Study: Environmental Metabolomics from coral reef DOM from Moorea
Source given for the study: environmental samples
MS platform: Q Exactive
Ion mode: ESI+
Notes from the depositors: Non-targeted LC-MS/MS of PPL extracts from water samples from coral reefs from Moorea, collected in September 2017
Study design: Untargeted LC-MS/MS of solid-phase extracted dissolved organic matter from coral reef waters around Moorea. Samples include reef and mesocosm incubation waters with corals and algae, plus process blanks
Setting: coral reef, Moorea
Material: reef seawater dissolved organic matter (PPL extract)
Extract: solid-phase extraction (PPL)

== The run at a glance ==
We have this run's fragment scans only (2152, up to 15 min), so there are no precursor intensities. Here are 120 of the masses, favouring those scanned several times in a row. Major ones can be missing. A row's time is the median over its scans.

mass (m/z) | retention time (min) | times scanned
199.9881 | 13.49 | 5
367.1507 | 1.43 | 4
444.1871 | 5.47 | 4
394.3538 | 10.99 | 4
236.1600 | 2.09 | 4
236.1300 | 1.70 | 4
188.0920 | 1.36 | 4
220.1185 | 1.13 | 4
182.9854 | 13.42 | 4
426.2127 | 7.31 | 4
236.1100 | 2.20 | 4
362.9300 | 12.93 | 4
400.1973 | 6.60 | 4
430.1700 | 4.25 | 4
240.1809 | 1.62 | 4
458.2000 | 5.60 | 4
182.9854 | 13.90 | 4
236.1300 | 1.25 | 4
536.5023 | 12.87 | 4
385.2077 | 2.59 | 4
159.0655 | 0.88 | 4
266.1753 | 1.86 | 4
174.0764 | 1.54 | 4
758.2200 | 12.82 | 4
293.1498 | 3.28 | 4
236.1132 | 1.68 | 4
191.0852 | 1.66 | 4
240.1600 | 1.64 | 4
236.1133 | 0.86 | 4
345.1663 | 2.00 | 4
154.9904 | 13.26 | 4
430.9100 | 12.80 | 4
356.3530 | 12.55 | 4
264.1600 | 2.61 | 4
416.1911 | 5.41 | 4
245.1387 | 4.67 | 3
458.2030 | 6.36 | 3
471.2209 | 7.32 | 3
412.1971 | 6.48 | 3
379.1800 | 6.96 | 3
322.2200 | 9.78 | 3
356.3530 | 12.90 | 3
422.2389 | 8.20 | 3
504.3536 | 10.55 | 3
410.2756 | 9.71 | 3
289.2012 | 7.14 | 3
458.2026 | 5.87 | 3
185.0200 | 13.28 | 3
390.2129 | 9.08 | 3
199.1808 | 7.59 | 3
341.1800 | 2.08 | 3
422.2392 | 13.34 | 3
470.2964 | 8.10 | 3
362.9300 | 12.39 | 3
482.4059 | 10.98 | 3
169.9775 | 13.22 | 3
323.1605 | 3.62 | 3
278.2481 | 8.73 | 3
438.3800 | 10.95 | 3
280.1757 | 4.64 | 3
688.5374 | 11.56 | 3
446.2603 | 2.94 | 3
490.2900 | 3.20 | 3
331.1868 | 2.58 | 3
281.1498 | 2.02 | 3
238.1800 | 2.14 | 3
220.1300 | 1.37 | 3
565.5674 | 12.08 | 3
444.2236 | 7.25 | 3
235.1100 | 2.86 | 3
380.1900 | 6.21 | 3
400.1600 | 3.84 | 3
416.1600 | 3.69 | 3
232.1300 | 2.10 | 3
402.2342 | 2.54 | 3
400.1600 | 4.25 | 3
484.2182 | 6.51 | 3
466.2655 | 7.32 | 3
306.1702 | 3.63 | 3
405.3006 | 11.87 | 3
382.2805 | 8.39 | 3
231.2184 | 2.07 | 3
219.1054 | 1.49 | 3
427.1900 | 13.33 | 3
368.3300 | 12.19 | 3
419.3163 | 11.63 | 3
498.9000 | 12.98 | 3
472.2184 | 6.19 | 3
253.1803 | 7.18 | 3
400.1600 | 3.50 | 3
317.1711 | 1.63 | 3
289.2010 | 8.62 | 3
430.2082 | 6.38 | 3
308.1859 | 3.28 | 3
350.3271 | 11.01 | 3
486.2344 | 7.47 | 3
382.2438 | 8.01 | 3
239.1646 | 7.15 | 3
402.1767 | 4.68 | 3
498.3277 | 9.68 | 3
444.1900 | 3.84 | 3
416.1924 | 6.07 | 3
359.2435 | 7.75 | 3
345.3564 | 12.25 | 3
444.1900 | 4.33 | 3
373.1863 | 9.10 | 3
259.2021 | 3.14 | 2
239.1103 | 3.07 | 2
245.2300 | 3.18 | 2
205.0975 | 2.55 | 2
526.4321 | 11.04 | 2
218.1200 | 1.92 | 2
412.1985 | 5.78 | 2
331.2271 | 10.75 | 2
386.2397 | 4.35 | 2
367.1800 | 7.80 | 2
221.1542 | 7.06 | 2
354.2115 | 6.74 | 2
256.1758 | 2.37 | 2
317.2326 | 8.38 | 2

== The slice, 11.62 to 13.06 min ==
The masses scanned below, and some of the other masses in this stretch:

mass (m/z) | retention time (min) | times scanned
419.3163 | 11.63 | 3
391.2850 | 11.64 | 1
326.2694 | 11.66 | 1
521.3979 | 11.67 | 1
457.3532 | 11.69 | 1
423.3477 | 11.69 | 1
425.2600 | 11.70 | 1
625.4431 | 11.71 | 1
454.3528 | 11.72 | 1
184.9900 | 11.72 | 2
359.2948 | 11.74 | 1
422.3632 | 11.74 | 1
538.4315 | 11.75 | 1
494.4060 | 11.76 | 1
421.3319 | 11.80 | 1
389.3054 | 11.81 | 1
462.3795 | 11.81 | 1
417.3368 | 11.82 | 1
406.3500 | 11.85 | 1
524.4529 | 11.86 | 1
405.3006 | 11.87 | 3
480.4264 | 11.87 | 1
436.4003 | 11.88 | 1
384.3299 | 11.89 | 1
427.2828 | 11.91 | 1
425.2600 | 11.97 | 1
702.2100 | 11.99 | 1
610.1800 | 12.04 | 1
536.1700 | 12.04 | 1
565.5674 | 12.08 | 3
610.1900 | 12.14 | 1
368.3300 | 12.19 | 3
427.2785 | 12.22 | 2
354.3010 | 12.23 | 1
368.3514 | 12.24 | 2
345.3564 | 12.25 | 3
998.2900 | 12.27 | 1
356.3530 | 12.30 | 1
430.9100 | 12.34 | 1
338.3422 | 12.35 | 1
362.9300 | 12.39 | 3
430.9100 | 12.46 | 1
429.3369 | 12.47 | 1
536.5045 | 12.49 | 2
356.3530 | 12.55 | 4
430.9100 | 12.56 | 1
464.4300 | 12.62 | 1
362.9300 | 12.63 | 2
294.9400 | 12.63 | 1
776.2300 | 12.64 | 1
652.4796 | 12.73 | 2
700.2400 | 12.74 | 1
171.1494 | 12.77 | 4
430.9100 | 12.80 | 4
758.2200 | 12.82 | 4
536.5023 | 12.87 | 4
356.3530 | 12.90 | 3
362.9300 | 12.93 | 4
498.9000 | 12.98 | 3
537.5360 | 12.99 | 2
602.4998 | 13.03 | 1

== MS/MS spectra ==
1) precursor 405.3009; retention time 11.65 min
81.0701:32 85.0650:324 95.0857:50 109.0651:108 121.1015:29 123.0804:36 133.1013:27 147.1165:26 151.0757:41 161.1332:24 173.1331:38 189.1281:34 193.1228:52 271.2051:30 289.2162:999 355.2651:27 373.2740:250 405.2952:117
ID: The ion is C25H41O4+.
Peaks: 373.2740 C24H37O3+ (loss of CH4O); 289.2162 C19H29O2+ (loss of C6H12O2); 193.1228 C12H17O2+; 151.0757 C9H11O2+; 109.0651 C7H9O+; 95.0857 C7H11+; 85.0650 C5H9O+

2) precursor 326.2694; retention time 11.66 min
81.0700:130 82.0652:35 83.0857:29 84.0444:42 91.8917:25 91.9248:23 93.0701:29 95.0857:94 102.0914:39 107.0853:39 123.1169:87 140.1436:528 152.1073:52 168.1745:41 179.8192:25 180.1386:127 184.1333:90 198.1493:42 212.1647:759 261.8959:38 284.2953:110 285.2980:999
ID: Tentative composition C19H36NO3+.
Peaks: 212.1647 C12H22NO2+ (loss of C7H14O); 198.1493 C11H20NO2+ (loss of C8H16O); 184.1333 C10H18NO2+ (loss of C9H18O); 180.1386 C11H18NO+ (loss of C8H18O2); 168.1745 C11H22N+ (loss of C8H14O3); 152.1073 C9H14NO+ (loss of C10H22O2); 140.1436 C9H18N+ (loss of C10H18O3); 123.1169 C9H15+; 95.0857 C7H11+; 84.0444 C4H6NO+; 81.0700 C6H9+

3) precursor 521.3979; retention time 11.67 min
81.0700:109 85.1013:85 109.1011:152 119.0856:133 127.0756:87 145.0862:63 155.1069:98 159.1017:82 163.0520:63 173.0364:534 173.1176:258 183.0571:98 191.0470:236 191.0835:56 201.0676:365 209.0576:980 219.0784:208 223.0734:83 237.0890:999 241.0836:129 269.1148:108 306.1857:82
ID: Low-mass fragments fit 173.1176 C9H17O3+, 159.1017 C8H15O3+, 155.1069 C9H15O2+, 145.0862 C7H13O3+, 127.0756 C7H11O2+, 119.0856 C9H11+, 109.1011 C8H13+, 85.1013 C6H13+, 81.0700 C6H9+. Formula candidates: C28H58O6P+ 0.40. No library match.

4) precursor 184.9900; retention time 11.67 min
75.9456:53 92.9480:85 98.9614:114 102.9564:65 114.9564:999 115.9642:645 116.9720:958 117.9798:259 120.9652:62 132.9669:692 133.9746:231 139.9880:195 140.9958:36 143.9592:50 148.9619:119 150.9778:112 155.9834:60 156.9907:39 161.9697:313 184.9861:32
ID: Reads as inorganic or metal-containing ion.

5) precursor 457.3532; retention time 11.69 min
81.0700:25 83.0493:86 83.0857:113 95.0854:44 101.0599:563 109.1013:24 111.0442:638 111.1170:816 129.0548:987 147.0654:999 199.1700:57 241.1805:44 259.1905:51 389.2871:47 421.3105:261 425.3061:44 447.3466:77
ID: C26H49O6+; most likely C26H48O6 as [M+H]+. No structure assigned. Class: Fatty Acyls.
Peaks: 259.1905 C14H27O4+ (loss of C12H22O2); 241.1805 C14H25O3+; 199.1700 C12H23O2+; 147.0654 C6H11O4+; 129.0548 C6H9O3+; 111.1170 C8H15+; 111.0442 C6H7O2+; 101.0599 C5H9O2+; 95.0854 C7H11+; 83.0857 C6H11+; 83.0493 C5H7O+

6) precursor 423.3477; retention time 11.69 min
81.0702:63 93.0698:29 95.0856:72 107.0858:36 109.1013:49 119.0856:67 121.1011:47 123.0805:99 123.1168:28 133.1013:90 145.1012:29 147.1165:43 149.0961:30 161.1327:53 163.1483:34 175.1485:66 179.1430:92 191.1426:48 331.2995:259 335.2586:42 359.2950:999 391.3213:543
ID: The ion is C26H47O4+.
Peaks: 391.3213 C25H43O3+ (loss of CH4O); 359.2950 C24H39O2+; 335.2586 C21H35O3+ (loss of C5H12O); 331.2995 C23H39O+ (loss of C3H8O3); 191.1426 C13H19O+; 179.1430 C12H19O+; 175.1485 C13H19+; 161.1327 C12H17+; 147.1165 C11H15+; 133.1013 C10H13+; 123.0805 C8H11O+; 121.1011 C9H13+; 119.0856 C9H11+; 109.1013 C8H13+; 95.0856 C7H11+; 81.0702 C6H9+

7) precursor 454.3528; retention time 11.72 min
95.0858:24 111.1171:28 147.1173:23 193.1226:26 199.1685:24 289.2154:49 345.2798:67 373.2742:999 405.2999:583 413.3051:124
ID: Tentative composition C26H48NO5+. Another ion of the same compound would help confirm this.
Peaks: 405.2999 C25H41O4+; 373.2742 C24H37O3+; 345.2798 C23H37O2+

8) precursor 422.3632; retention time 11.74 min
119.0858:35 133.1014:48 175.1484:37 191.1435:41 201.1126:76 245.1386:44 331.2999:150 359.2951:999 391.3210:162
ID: The ion is C26H48NO3+.
Peaks: 391.3210 C25H43O3+ (loss of CH5N); 359.2951 C24H39O2+; 331.2999 C23H39O+ (loss of C3H9NO2); 191.1435 C13H19O+; 133.1014 C10H13+

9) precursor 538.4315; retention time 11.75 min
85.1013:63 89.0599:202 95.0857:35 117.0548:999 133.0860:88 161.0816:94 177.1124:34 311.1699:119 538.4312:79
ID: Likely CCCCCCCCCCCCCCCOCCOCCOCCOCCOCCOCC(=O)OC or a close isomer (C28H56O8, [M+NH4]+).
Peaks: 538.4312 precursor; 311.1699 C13H27O8+; 161.0816 C7H13O4+; 117.0548 C5H9O3+; 85.1013 C6H13+

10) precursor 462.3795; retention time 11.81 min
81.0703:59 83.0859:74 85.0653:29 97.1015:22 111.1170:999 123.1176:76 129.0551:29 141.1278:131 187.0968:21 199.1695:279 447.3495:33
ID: C25H52NO6+; most likely C25H48O6 as [M+NH4]+. No structure assigned.
Peaks: 199.1695 C12H23O2+; 141.1278 C9H17O+; 123.1176 C9H15+; 111.1170 C8H15+; 83.0859 C6H11+; 81.0703 C6H9+

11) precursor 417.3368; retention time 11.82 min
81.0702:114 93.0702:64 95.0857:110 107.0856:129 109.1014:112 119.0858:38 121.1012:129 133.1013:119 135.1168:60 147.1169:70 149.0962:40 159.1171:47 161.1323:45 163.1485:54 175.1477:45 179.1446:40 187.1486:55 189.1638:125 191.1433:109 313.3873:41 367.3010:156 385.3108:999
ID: The ion is C27H45O3+.
Peaks: 385.3108 C26H41O2+ (loss of CH4O); 367.3010 C26H39O+; 191.1433 C13H19O+; 189.1638 C14H21+; 187.1486 C14H19+; 175.1477 C13H19+; 163.1485 C12H19+; 161.1323 C12H17+; 159.1171 C12H15+; 149.0962 C10H13O+; 147.1169 C11H15+; 135.1168 C10H15+; 133.1013 C10H13+; 121.1012 C9H13+; 109.1014 C8H13+; 107.0856 C8H11+; 95.0857 C7H11+; 93.0702 C7H9+; 81.0702 C6H9+

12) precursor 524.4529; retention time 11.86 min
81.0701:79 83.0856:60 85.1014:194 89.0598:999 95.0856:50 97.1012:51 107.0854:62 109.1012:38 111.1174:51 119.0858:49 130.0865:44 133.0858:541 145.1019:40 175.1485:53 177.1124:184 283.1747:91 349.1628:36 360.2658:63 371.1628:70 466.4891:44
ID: [M+NH4]+ of C28H58O7; a weak lead is CCCCCCCCCCCCCCCCOCCOCCOCCOCCOCCOCCO or something close to it.
Peaks: 283.1747 C12H27O7+; 175.1485 C13H19+; 145.1019 C11H13+; 119.0858 C9H11+; 111.1174 C8H15+; 107.0854 C8H11+; 97.1012 C7H13+; 95.0856 C7H11+; 85.1014 C6H13+; 83.0856 C6H11+; 81.0701 C6H9+

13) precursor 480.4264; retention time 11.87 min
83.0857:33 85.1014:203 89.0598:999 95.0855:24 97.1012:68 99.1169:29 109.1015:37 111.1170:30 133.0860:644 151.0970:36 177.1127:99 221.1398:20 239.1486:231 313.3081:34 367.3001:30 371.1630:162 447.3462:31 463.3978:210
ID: [M+NH4]+ of C26H54O6; a weak lead is 2-[2-[2-[2-(2-hexadecoxyethoxy)ethoxy]ethoxy]ethoxy]ethanol, CCCCCCCCCCCCCCCCOCCOCCOCCOCCOCCO or something close to it. Class: Organooxygen compounds.
Peaks: 239.1486 C10H23O6+; 97.1012 C7H13+; 85.1014 C6H13+

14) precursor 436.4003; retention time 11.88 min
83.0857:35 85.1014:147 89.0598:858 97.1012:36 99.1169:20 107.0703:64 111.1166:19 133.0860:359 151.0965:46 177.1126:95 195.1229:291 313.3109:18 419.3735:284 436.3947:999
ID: Precursor loses NH3 to 419.3735. Low-mass fragments fit 151.0965 C6H15O4+, 133.0860 C6H13O3+, 107.0703 C4H11O3+, 89.0598 C4H9O2+, 85.1014 C6H13+. No confident formula. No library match.

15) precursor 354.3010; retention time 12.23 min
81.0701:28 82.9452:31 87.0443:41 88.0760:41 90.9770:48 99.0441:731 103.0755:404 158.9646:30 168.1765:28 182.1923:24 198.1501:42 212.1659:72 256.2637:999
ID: The ion is C21H40NO3+.
Peaks: 256.2637 C16H34NO+ (loss of C5H6O2); 198.1501 C11H20NO2+ (loss of C10H20O); 103.0755 C5H11O2+; 99.0441 C5H7O2+; 88.0760 C4H10NO+; 87.0443 C4H7O2+

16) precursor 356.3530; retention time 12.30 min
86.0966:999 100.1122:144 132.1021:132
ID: C22H46NO2+; most likely C22H45NO2 as [M+H]+. No structure assigned. Class: Carboxylic acids and derivatives.
Peaks: 132.1021 C6H14NO2+; 100.1122 C6H14N+; 86.0966 C5H12N+

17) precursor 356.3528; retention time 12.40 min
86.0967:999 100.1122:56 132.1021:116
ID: C22H46NO2+; most likely C22H45NO2 as [M+H]+. No structure assigned. Class: Carboxylic acids and derivatives.
Peaks: 132.1021 C6H14NO2+; 100.1122 C6H14N+; 86.0967 C5H12N+

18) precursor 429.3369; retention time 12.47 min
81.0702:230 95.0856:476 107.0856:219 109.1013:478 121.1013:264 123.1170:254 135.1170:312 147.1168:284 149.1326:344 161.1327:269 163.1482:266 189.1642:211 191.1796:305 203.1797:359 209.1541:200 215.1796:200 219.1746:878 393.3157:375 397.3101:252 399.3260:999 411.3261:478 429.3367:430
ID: The ion is C28H45O3+.
Peaks: 429.3367 precursor; 411.3261 C28H43O2+ (loss of H2O); 399.3260 C27H43O2+ (loss of CH2O); 397.3101 C27H41O2+ (loss of CH4O); 393.3157 C28H41O+ (loss of 2 H2O); 219.1746 C15H23O+; 215.1796 C16H23+; 209.1541 C13H21O2+; 203.1797 C15H23+; 191.1796 C14H23+; 189.1642 C14H21+; 163.1482 C12H19+; 161.1327 C12H17+; 149.1326 C11H17+; 147.1168 C11H15+; 135.1170 C10H15+; 123.1170 C9H15+; 121.1013 C9H13+; 109.1013 C8H13+; 107.0856 C8H11+; 95.0856 C7H11+; 81.0702 C6H9+

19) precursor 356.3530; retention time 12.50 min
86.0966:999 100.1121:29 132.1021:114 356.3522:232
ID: C22H46NO2+; most likely C22H45NO2 as [M+H]+. No structure assigned. Class: Carboxylic acids and derivatives.
Peaks: 356.3522 precursor; 132.1021 C6H14NO2+; 86.0966 C5H12N+

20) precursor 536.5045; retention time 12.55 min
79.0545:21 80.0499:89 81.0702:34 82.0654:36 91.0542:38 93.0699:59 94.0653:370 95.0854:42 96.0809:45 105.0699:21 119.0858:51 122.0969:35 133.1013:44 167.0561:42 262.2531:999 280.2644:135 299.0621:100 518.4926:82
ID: C34H66NO3+; most likely C34H65NO3 as [M+H]+. No structure assigned.
Peaks: 518.4926 C34H64NO2+ (loss of H2O); 280.2644 C18H34NO+; 262.2531 C18H32N+; 133.1013 C10H13+; 119.0858 C9H11+; 96.0809 C6H10N+; 95.0854 C7H11+; 94.0653 C6H8N+; 93.0699 C7H9+; 80.0499 C5H6N+

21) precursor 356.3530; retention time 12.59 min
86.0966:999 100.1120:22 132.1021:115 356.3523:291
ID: C22H46NO2+; most likely C22H45NO2 as [M+H]+. No structure assigned. Class: Carboxylic acids and derivatives.
Peaks: 356.3523 precursor; 132.1021 C6H14NO2+; 86.0966 C5H12N+

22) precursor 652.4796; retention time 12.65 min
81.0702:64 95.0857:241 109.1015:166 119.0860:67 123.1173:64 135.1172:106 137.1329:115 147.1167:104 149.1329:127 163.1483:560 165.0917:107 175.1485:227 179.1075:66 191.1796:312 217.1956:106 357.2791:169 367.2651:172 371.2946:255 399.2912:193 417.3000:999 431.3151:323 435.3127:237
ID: C37H66NO8+; most likely C37H62O8 as [M+NH4]+. No structure assigned.
Peaks: 431.3151 C27H43O4+; 417.3000 C26H41O4+; 371.2946 C25H39O2+; 357.2791 C24H37O2+; 217.1956 C16H25+; 191.1796 C14H23+; 179.1075 C11H15O2+; 175.1485 C13H19+; 165.0917 C10H13O2+; 163.1483 C12H19+; 149.1329 C11H17+; 147.1167 C11H15+; 137.1329 C10H17+; 135.1172 C10H15+; 123.1173 C9H15+; 119.0860 C9H11+; 109.1015 C8H13+; 95.0857 C7H11+; 81.0702 C6H9+

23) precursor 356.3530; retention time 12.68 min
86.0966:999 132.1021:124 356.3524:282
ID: C22H46NO2+; most likely C22H45NO2 as [M+H]+. No structure assigned. Class: Carboxylic acids and derivatives.
Peaks: 356.3524 precursor; 132.1021 C6H14NO2+; 86.0966 C5H12N+

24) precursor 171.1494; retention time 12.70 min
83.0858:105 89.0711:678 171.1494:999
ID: C9H19N2O+; most likely C9H18N2O as [M+H]+. No structure assigned.
Peaks: 171.1494 precursor; 89.0711 C3H9N2O+ (loss of C6H10); 83.0858 C6H11+ (loss of C3H8N2O)

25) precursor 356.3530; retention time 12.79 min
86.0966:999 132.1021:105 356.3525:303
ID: C22H46NO2+; most likely C22H45NO2 as [M+H]+. No structure assigned. Class: Carboxylic acids and derivatives.
Peaks: 356.3525 precursor; 132.1021 C6H14NO2+; 86.0966 C5H12N+

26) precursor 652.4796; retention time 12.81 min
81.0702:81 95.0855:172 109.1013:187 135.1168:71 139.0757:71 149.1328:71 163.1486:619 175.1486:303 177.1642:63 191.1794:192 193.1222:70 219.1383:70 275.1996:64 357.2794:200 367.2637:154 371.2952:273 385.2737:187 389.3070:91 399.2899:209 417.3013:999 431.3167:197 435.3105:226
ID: C37H66NO8+; most likely C37H62O8 as [M+NH4]+. No structure assigned.
Peaks: 435.3105 C26H43O5+; 431.3167 C27H43O4+; 417.3013 C26H41O4+; 371.2952 C25H39O2+; 357.2794 C24H37O2+; 219.1383 C14H19O2+; 193.1222 C12H17O2+; 191.1794 C14H23+; 177.1642 C13H21+; 175.1486 C13H19+; 163.1486 C12H19+; 149.1328 C11H17+; 139.0757 C8H11O2+; 135.1168 C10H15+; 109.1013 C8H13+; 95.0855 C7H11+; 81.0702 C6H9+

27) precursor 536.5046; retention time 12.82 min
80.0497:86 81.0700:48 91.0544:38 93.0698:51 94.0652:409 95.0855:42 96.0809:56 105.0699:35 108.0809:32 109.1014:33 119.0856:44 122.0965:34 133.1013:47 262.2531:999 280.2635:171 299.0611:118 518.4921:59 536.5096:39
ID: C34H66NO3+; most likely C34H65NO3 as [M+H]+. No structure assigned.
Peaks: 536.5096 precursor; 280.2635 C18H34NO+; 262.2531 C18H32N+; 133.1013 C10H13+; 119.0856 C9H11+; 96.0809 C6H10N+; 95.0855 C7H11+; 94.0652 C6H8N+; 93.0698 C7H9+; 81.0700 C6H9+; 80.0497 C5H6N+

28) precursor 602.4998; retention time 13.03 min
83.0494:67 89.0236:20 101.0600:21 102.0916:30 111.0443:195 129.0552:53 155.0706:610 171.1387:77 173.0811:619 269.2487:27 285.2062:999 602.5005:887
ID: Precursor ion composition C34H68NO7+; no structure assigned.
Peaks: 602.5005 precursor; 285.2062 C16H29O4+; 173.0811 C8H13O4+; 171.1387 C10H19O2+; 155.0706 C8H11O3+; 129.0552 C6H9O3+; 111.0443 C6H7O2+; 83.0494 C5H7O+

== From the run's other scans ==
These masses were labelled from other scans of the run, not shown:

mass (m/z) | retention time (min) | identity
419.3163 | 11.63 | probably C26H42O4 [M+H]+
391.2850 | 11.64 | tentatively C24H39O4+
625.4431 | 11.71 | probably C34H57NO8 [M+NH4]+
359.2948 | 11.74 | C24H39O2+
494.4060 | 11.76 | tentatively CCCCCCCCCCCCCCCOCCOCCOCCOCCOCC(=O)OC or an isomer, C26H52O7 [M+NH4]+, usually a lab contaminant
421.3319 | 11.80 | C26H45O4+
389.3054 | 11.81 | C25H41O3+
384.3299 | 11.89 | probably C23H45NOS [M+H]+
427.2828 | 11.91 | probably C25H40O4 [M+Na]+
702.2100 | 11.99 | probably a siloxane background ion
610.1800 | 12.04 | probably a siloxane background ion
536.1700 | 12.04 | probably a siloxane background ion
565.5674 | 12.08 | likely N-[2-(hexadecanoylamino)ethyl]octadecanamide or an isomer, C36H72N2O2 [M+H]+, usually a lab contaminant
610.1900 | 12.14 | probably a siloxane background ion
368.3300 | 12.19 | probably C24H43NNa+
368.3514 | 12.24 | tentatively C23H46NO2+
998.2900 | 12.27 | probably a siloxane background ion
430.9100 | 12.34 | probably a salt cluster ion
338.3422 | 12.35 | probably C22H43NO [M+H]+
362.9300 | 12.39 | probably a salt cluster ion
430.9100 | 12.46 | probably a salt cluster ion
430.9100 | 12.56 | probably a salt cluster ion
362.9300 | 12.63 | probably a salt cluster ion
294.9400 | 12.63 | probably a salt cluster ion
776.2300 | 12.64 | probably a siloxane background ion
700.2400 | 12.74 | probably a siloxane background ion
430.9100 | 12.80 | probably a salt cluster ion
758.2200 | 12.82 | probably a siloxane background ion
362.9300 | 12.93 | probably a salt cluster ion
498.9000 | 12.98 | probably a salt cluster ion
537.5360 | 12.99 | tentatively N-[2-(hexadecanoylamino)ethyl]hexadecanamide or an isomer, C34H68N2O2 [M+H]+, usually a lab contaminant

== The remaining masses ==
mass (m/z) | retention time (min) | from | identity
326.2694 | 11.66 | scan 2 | tentatively C19H36NO3+
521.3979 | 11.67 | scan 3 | unassigned
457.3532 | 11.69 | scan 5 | probably C26H48O6 [M+H]+
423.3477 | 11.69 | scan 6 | C26H47O4+
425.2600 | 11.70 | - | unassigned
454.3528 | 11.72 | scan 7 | tentatively C26H48NO5+
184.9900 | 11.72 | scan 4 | probably an inorganic or metal-containing ion
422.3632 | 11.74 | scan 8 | C26H48NO3+
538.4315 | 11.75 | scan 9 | likely CCCCCCCCCCCCCCCOCCOCCOCCOCCOCCOCC(=O)OC or an isomer, C28H56O8 [M+NH4]+, usually a lab contaminant
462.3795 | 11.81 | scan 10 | probably C25H48O6 [M+NH4]+
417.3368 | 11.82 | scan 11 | C27H45O3+
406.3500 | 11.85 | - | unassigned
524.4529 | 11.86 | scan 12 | tentatively CCCCCCCCCCCCCCCCOCCOCCOCCOCCOCCOCCO or an isomer, C28H58O7 [M+NH4]+, usually a lab contaminant
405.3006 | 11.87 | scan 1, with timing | probably [M+H]+ of the molecule that gives 427.2828 (C25H40O4)
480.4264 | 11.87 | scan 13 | tentatively 2-[2-[2-[2-(2-hexadecoxyethoxy)ethoxy]ethoxy]ethoxy]ethanol or an isomer, C26H54O6 [M+NH4]+, usually a lab contaminant
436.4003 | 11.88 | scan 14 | unassigned
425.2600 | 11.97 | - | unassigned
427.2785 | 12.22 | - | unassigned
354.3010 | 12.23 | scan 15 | C21H40NO3+
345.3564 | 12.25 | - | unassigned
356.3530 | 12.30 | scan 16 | probably C22H45NO2 [M+H]+
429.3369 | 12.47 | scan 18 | C28H45O3+
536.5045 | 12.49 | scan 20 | probably C34H65NO3 [M+H]+
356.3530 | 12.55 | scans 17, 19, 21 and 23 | probably C22H45NO2 [M+H]+
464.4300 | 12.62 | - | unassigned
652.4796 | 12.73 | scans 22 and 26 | probably C37H62O8 [M+NH4]+
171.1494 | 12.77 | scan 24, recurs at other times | probably C9H18N2O [M+H]+ (perhaps background, or a peak's tail)
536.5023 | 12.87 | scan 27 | probably C34H65NO3 [M+H]+
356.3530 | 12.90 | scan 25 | probably C22H45NO2 [M+H]+
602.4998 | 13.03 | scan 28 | C34H68NO7+

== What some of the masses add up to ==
- At 11.91 min, 2 masses probably come from one molecule, C25H40O4: 427.2828 [M+Na]+ and 405.3006 [M+H]+.